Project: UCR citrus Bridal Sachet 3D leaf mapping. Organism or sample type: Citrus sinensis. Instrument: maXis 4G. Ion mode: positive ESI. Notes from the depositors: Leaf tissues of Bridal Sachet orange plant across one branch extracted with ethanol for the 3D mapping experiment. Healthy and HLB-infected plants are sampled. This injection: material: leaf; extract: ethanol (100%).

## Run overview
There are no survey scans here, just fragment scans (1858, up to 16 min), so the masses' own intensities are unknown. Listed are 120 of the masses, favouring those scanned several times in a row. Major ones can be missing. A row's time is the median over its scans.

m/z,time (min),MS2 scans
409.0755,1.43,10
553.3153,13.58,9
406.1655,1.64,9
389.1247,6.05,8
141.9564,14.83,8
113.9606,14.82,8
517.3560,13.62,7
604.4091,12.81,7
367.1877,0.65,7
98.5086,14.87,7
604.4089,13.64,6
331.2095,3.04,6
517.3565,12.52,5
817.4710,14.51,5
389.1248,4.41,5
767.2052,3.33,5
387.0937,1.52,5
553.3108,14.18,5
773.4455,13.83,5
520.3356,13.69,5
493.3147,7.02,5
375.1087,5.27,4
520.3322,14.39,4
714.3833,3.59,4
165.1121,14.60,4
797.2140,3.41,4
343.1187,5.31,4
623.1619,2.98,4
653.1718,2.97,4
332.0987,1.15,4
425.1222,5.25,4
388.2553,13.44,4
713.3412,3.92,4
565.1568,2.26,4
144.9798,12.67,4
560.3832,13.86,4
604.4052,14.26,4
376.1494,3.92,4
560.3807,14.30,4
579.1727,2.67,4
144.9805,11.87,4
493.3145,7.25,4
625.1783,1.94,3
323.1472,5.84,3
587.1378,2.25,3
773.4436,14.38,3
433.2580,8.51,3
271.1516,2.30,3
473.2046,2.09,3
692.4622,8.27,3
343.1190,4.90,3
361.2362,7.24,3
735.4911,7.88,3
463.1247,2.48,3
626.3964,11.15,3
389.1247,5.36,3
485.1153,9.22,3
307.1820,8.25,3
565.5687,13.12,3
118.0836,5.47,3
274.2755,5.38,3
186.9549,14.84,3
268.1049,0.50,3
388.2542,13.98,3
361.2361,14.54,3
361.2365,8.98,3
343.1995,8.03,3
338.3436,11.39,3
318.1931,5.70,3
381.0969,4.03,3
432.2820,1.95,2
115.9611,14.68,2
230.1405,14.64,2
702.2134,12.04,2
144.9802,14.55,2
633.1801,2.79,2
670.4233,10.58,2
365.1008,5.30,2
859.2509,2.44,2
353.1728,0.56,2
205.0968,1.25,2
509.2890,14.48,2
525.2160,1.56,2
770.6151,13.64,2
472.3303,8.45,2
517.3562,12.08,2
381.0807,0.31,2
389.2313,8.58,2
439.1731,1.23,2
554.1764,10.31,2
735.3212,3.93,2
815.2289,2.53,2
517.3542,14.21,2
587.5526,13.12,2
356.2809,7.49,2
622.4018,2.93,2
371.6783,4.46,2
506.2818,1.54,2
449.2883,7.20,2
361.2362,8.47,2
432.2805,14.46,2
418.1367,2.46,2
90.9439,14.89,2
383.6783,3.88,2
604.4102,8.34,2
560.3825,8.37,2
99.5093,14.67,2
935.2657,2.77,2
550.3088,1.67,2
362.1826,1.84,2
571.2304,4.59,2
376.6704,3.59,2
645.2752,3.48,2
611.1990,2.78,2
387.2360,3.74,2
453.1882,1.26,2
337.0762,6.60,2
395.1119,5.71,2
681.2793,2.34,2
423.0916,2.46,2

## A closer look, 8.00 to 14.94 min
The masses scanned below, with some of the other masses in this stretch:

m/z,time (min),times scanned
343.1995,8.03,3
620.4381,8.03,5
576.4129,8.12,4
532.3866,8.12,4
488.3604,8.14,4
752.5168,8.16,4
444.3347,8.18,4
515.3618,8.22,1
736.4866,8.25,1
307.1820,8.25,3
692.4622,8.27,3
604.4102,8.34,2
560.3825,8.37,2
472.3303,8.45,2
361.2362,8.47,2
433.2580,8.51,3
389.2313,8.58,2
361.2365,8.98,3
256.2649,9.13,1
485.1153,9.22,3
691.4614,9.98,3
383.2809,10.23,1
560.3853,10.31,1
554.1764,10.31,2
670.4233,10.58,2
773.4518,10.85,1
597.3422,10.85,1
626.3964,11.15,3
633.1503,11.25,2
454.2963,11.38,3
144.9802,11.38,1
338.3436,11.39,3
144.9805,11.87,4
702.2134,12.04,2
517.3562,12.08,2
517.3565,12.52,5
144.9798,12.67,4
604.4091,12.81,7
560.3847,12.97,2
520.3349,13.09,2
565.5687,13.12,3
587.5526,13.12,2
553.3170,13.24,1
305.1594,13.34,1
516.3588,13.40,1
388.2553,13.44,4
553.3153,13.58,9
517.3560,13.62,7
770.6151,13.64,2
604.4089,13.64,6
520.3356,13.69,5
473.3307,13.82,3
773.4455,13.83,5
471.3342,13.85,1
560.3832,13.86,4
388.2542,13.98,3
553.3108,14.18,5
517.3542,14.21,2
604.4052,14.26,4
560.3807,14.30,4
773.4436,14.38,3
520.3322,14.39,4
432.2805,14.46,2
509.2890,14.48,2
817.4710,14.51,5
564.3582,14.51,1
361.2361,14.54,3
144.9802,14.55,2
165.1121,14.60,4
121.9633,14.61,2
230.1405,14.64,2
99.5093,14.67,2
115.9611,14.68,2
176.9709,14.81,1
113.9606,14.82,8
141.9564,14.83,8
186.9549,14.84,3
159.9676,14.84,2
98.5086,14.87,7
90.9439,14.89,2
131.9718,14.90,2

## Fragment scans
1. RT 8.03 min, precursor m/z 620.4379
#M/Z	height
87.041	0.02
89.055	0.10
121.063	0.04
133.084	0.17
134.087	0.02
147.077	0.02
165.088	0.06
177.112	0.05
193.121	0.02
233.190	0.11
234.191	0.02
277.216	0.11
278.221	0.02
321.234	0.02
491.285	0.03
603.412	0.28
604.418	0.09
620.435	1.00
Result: [M+NH4]+ of C32H58O10; best candidate, uncertain: Igepal CA, CC(C)(C)CC(C)(C)c1ccc(OCCOCCOCCOCCOCCOCCOCCOCCOCCO)cc1. Confidence 0.57. Class: Benzene and substituted derivatives.
Fragment ions:
  121.063: C8H9O+
  177.112: C8H17O4+
  193.121: C12H17O2+
  233.190: C16H25O+
  277.216: C18H29O2+
  491.285: C24H43O10+
  603.412: C32H59O10+
  620.435: C32H62NO10+ (precursor)
Candidates for C32H58O10 [M+NH4]+, with the chance of each:
  0.57 Igepal CA, CC(C)(C)CC(C)(C)c1ccc(OCCOCCOCCOCCOCCOCCOCCOCCOCCO)cc1
  0.13 CCCCCCCCc1ccc(OCCOCCOCCOCCOCCOCCOCCOCCOCCO)cc1
  0.30 other

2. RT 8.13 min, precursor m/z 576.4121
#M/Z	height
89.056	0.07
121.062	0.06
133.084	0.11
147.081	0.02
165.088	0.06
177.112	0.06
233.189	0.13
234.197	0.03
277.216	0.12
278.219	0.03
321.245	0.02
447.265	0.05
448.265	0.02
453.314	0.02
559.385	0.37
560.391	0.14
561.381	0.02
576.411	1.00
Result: [M+NH4]+ of C30H54O9, probably Anapoe-X-114, CC(C)(C)CC(C)(C)c1ccc(OCCOCCOCCOCCOCCOCCOCCOCCO)cc1. Confidence 0.73. Class: Benzene and substituted derivatives.
Fragment ions:
  147.081: C10H11O+
  177.112: C8H17O4+ (*CCOCCOCCOCCO)
  233.189: C16H25O+ (*CCOc1ccc(C(C)(C)CC(C)(C)C)cc1)
  277.216: C18H29O2+ (*CCOCCOc1ccc(C(C)(C)CC(C)(C)C)cc1)
  559.385: C30H55O9+
  576.411: C30H58NO9+ (precursor)
Candidates for C30H54O9 [M+NH4]+, with the chance of each:
  0.73 Anapoe-X-114, CC(C)(C)CC(C)(C)c1ccc(OCCOCCOCCOCCOCCOCCOCCOCCO)cc1
  0.04 CCCCCCCCc1ccc(OCCOCCOCCOCCOCCOCCOCCOCCO)cc1
  0.23 other

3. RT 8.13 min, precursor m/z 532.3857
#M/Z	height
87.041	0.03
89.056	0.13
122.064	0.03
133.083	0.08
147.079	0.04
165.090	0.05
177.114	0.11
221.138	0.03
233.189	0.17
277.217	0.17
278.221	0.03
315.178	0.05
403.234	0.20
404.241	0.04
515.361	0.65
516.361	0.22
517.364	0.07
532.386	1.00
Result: The ion is C28H54NO8+.

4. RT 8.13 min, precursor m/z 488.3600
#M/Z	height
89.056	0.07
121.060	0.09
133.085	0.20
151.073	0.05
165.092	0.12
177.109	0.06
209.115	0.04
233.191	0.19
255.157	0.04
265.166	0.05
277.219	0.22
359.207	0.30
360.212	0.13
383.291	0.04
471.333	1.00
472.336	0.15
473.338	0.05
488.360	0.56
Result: [M+NH4]+ of C26H46O7, probably CC(C)(C)CC(C)(C)c1ccc(OCCOCCOCCOCCOCCOCCO)cc1. Confidence 0.75. Class: Benzene and substituted derivatives.
Fragment ions:
  165.092: C10H13O2+
  209.115: C12H17O3+
  233.191: C16H25O+ (*CCOc1ccc(C(C)(C)CC(C)(C)C)cc1)
  359.207: C18H31O7+ (*c1ccc(OCCOCCOCCOCCOCCOCCO)cc1)
  471.333: C26H47O7+
  488.360: C26H50NO7+ (precursor)
Candidates for C26H46O7 [M+NH4]+, with the chance of each:
  0.75 CC(C)(C)CC(C)(C)c1ccc(OCCOCCOCCOCCOCCOCCO)cc1
  0.25 other

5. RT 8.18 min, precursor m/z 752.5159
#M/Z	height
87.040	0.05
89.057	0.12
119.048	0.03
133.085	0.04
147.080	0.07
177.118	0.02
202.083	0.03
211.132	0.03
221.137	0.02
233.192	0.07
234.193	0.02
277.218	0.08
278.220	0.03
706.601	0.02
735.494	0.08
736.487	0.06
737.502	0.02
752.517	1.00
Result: Ion formula probably C38H74NO13+.

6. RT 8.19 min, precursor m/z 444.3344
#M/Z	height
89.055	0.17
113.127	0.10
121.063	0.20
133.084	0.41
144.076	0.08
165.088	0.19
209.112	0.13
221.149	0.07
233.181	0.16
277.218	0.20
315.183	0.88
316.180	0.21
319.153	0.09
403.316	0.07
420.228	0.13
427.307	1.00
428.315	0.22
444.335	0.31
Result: The ion is C24H46NO6+. This scan alone may not settle the call.

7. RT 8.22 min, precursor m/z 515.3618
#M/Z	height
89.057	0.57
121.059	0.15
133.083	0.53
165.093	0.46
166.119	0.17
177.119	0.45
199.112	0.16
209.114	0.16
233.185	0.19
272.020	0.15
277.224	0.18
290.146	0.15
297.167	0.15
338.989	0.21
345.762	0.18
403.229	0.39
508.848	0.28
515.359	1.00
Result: Ion formula probably C28H51O8+. This scan alone may not settle the call. Some main peaks are unassigned, so the spectrum may be mixed.

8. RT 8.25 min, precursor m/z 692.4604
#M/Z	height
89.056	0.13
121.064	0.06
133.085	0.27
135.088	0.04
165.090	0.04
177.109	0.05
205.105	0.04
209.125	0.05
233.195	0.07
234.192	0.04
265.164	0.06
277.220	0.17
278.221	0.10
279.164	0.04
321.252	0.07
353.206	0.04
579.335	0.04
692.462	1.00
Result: Ion formula probably C36H67O12+. The selected precursor is its M+1 isotope peak.

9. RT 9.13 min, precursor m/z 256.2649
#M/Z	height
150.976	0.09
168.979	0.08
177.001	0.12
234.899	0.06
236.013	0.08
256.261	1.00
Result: Ion formula probably C16H34NO+. This scan alone may not settle the call.

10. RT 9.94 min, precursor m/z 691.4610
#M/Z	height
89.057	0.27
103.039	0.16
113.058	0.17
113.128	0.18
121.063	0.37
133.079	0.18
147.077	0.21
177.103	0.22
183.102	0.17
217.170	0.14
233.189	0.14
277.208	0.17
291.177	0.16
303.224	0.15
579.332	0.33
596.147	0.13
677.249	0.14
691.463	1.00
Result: Ion formula probably C36H67O12+. This scan alone may not settle the call. Some main peaks are unassigned, so the spectrum may be mixed.

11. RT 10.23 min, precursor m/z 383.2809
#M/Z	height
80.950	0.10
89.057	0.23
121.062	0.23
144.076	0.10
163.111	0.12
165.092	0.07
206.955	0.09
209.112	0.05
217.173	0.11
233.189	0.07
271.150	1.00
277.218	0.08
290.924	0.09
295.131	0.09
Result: Ion formula probably C22H39O5+. This ion alone may not settle the call. Confidence 0.87.
Fragment ions:
  163.111: C11H15O+
  233.189: C16H25O+
  271.150: C14H23O5+

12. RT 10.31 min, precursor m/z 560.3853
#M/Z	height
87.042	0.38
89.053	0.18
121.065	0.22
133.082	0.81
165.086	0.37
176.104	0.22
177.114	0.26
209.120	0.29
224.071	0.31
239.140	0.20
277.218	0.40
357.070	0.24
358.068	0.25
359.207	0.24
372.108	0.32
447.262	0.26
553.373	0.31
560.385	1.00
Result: Ion formula probably C30H55O9+. The selected precursor is its M+1 isotope peak.

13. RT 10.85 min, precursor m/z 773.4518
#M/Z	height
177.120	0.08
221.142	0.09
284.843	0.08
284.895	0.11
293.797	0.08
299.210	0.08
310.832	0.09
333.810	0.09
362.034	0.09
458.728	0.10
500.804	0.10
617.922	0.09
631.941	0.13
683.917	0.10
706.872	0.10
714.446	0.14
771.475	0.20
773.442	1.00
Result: Ion formula probably C38H70KO13+. This ion alone may not settle the call.

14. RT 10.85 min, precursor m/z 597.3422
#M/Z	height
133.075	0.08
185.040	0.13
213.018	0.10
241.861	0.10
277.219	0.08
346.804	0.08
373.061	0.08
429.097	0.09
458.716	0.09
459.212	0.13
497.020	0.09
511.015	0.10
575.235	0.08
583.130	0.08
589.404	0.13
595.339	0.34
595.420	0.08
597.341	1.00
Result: The ion is C30H54KO9+. This ion alone may not settle the call.

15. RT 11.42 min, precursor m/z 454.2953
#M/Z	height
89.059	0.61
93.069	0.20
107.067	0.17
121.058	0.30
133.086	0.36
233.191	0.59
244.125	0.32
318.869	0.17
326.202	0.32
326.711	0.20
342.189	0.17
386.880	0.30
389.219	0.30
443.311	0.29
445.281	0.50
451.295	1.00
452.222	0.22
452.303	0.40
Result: By mass alone: 89.059 C4H9O2+.

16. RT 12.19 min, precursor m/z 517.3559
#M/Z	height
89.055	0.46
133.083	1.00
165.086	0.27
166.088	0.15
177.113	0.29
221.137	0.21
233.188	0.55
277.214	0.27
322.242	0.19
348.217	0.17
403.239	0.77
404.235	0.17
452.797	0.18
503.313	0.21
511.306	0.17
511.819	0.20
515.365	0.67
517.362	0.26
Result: Ion formula probably C28H51O8+. The selected precursor is its M+2 isotope peak.

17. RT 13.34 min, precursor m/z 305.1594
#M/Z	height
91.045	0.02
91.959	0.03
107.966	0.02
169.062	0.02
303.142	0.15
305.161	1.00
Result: Formula candidates: C15H21N4O3+ 0.12.

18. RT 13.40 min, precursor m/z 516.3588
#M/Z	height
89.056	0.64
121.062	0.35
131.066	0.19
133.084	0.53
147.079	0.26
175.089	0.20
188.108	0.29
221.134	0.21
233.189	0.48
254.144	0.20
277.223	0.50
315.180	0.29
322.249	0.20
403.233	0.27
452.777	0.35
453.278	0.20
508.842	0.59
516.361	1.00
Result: Ion formula probably C28H51O8+. The selected precursor is its M+1 isotope peak.

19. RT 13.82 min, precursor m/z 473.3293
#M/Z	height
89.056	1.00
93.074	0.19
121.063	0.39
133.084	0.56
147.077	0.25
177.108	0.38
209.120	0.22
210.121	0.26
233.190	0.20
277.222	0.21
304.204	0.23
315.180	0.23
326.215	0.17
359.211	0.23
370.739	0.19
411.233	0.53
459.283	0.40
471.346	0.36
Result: Unassigned.

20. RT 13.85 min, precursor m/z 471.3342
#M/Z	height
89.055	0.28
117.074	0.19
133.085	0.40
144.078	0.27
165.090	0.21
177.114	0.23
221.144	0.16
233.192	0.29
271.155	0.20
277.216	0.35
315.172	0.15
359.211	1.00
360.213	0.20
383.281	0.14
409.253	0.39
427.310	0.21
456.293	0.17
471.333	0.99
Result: Ion formula probably C26H47O7+. This ion alone may not settle the call. Some main peaks are unassigned, so the spectrum may be mixed.

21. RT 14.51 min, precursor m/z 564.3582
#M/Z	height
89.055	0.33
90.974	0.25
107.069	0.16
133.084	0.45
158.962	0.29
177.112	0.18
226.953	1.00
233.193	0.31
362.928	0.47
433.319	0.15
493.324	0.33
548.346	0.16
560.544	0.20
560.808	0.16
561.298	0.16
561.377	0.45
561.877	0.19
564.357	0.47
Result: Ion formula probably C24H54NO13+. Some main peaks are unassigned, so the spectrum may be mixed.

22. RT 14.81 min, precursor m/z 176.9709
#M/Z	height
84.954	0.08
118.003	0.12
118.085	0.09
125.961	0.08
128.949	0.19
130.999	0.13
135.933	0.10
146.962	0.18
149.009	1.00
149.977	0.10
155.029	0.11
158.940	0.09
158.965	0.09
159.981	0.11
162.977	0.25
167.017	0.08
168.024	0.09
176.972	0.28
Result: Ion formula probably CH7O6P2+. Some main peaks are unassigned, so the spectrum may be mixed.

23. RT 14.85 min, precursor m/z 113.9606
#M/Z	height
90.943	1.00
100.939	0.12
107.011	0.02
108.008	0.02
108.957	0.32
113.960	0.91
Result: Reads as inorganic or metal-containing ion. Confidence 0.80.

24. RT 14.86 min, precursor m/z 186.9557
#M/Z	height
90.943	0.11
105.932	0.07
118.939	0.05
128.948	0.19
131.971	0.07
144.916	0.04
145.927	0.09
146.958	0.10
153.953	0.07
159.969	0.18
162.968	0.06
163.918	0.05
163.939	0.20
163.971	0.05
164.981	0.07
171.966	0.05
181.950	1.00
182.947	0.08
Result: Reads as inorganic or metal-containing ion. Confidence 0.80.

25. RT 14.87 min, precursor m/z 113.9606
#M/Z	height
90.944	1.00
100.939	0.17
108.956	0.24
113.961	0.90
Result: Reads as inorganic or metal-containing ion. Confidence 0.80.

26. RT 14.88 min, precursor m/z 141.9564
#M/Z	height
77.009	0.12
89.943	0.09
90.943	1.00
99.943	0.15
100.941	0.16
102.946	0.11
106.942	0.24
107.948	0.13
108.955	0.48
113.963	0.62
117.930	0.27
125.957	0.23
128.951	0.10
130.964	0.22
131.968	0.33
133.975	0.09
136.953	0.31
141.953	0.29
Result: Reads as inorganic or metal-containing ion. Confidence 0.80.

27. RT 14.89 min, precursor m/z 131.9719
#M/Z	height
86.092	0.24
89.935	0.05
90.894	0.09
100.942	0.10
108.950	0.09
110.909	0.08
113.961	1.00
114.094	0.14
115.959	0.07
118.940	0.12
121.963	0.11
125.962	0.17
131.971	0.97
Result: Reads as inorganic or metal-containing ion. This scan alone may not settle the call. Confidence 0.74.

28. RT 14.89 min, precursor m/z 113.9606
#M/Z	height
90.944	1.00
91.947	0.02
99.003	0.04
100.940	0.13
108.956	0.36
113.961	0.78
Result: Reads as inorganic or metal-containing ion. Confidence 0.80.

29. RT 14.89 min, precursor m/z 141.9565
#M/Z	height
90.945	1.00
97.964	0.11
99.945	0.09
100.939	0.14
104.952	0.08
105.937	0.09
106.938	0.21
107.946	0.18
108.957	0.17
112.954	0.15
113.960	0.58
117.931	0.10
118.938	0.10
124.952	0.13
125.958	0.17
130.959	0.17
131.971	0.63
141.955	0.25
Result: Reads as inorganic or metal-containing ion. Confidence 0.80.

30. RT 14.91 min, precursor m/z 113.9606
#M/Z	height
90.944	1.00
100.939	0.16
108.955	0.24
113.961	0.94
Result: Reads as inorganic or metal-containing ion. Confidence 0.80.

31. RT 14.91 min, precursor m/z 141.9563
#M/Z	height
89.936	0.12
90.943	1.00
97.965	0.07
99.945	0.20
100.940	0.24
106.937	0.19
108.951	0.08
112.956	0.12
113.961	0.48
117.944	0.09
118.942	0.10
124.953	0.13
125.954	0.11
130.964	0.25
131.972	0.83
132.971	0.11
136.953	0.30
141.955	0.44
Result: Reads as inorganic or metal-containing ion. Confidence 0.80.

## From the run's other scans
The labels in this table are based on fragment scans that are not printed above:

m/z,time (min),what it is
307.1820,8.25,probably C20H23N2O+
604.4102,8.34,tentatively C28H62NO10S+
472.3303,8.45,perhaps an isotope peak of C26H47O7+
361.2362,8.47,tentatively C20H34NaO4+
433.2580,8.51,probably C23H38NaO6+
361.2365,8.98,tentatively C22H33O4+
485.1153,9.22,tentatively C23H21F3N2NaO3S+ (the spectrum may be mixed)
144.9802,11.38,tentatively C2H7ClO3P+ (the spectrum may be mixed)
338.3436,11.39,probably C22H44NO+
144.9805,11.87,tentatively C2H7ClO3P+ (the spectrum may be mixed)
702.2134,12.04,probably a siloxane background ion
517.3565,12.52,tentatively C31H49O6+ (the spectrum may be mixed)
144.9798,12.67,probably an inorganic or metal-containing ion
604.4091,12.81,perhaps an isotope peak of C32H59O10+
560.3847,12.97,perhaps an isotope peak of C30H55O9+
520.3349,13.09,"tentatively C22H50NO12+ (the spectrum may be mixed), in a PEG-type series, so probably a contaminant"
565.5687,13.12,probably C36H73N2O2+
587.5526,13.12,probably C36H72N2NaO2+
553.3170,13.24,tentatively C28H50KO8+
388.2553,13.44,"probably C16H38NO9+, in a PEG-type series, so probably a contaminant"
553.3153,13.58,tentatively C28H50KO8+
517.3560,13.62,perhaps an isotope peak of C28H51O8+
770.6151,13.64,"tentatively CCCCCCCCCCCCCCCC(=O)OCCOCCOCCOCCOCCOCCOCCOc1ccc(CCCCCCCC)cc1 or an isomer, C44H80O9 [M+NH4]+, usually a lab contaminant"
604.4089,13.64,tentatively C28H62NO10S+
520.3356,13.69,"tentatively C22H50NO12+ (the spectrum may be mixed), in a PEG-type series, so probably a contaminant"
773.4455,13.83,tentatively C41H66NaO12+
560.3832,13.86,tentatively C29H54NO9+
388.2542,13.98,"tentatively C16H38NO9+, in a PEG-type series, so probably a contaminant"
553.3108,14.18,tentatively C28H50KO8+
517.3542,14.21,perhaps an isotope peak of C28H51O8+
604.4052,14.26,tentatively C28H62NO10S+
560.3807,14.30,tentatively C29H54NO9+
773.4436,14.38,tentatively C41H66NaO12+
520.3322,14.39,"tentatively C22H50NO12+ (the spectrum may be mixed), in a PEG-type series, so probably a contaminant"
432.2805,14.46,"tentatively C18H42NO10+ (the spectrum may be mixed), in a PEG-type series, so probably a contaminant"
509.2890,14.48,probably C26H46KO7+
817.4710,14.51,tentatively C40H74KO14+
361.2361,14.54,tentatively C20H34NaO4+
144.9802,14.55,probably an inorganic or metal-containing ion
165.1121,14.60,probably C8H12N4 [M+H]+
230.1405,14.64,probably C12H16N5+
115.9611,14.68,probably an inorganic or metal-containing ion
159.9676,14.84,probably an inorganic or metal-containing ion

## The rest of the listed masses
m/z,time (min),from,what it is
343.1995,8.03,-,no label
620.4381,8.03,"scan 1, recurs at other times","tentatively Igepal CA, C32H58O10 [M+NH4]+, usually a lab contaminant (perhaps background, or a peak's tail)"
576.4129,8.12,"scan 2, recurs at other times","likely Anapoe-X-114, C30H54O9 [M+NH4]+, usually a lab contaminant (perhaps background, or a peak's tail)"
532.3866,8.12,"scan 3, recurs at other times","probably C28H54NO8+ (perhaps background, or a peak's tail)"
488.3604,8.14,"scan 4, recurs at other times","likely CC(C)(C)CC(C)(C)c1ccc(OCCOCCOCCOCCOCCOCCO)cc1, C26H46O7 [M+NH4]+, usually a lab contaminant (perhaps background, or a peak's tail)"
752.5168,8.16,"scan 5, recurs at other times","tentatively C38H74NO13+ (perhaps background, or a peak's tail)"
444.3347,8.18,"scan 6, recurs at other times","probably C24H46NO6+ (perhaps background, or a peak's tail)"
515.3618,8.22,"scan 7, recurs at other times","tentatively C28H51O8+ (the spectrum may be mixed) (perhaps background, or a peak's tail)"
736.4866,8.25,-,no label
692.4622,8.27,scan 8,perhaps an isotope peak of C36H67O12+
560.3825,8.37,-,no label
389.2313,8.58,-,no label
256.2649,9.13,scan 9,tentatively C16H34NO+
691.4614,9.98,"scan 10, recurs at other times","tentatively C36H67O12+ (the spectrum may be mixed) (perhaps background, or a peak's tail)"
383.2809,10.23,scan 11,tentatively C22H39O5+
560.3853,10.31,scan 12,perhaps an isotope peak of C30H55O9+
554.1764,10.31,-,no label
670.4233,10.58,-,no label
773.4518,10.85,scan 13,tentatively C38H70KO13+
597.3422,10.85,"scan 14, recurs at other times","probably C30H54KO9+ (perhaps background, or a peak's tail)"
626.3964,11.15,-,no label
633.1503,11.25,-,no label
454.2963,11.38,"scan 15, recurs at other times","no label (perhaps background, or a peak's tail)"
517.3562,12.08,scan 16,perhaps an isotope peak of C28H51O8+
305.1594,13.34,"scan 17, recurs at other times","no label (perhaps background, or a peak's tail)"
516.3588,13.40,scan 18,perhaps an isotope peak of C28H51O8+
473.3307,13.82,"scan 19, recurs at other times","no label (perhaps background, or a peak's tail)"
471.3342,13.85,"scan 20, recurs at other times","tentatively C26H47O7+ (the spectrum may be mixed) (perhaps background, or a peak's tail)"
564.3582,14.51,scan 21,"tentatively C24H54NO13+ (the spectrum may be mixed), in a PEG-type series, so probably a contaminant"
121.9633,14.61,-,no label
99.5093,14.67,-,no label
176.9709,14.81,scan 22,tentatively CH7O6P2+ (the spectrum may be mixed)
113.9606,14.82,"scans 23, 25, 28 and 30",probably an inorganic or metal-containing ion
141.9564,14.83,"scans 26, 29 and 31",probably an inorganic or metal-containing ion
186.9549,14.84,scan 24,probably an inorganic or metal-containing ion
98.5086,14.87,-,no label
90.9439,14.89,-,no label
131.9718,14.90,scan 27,probably an inorganic or metal-containing ion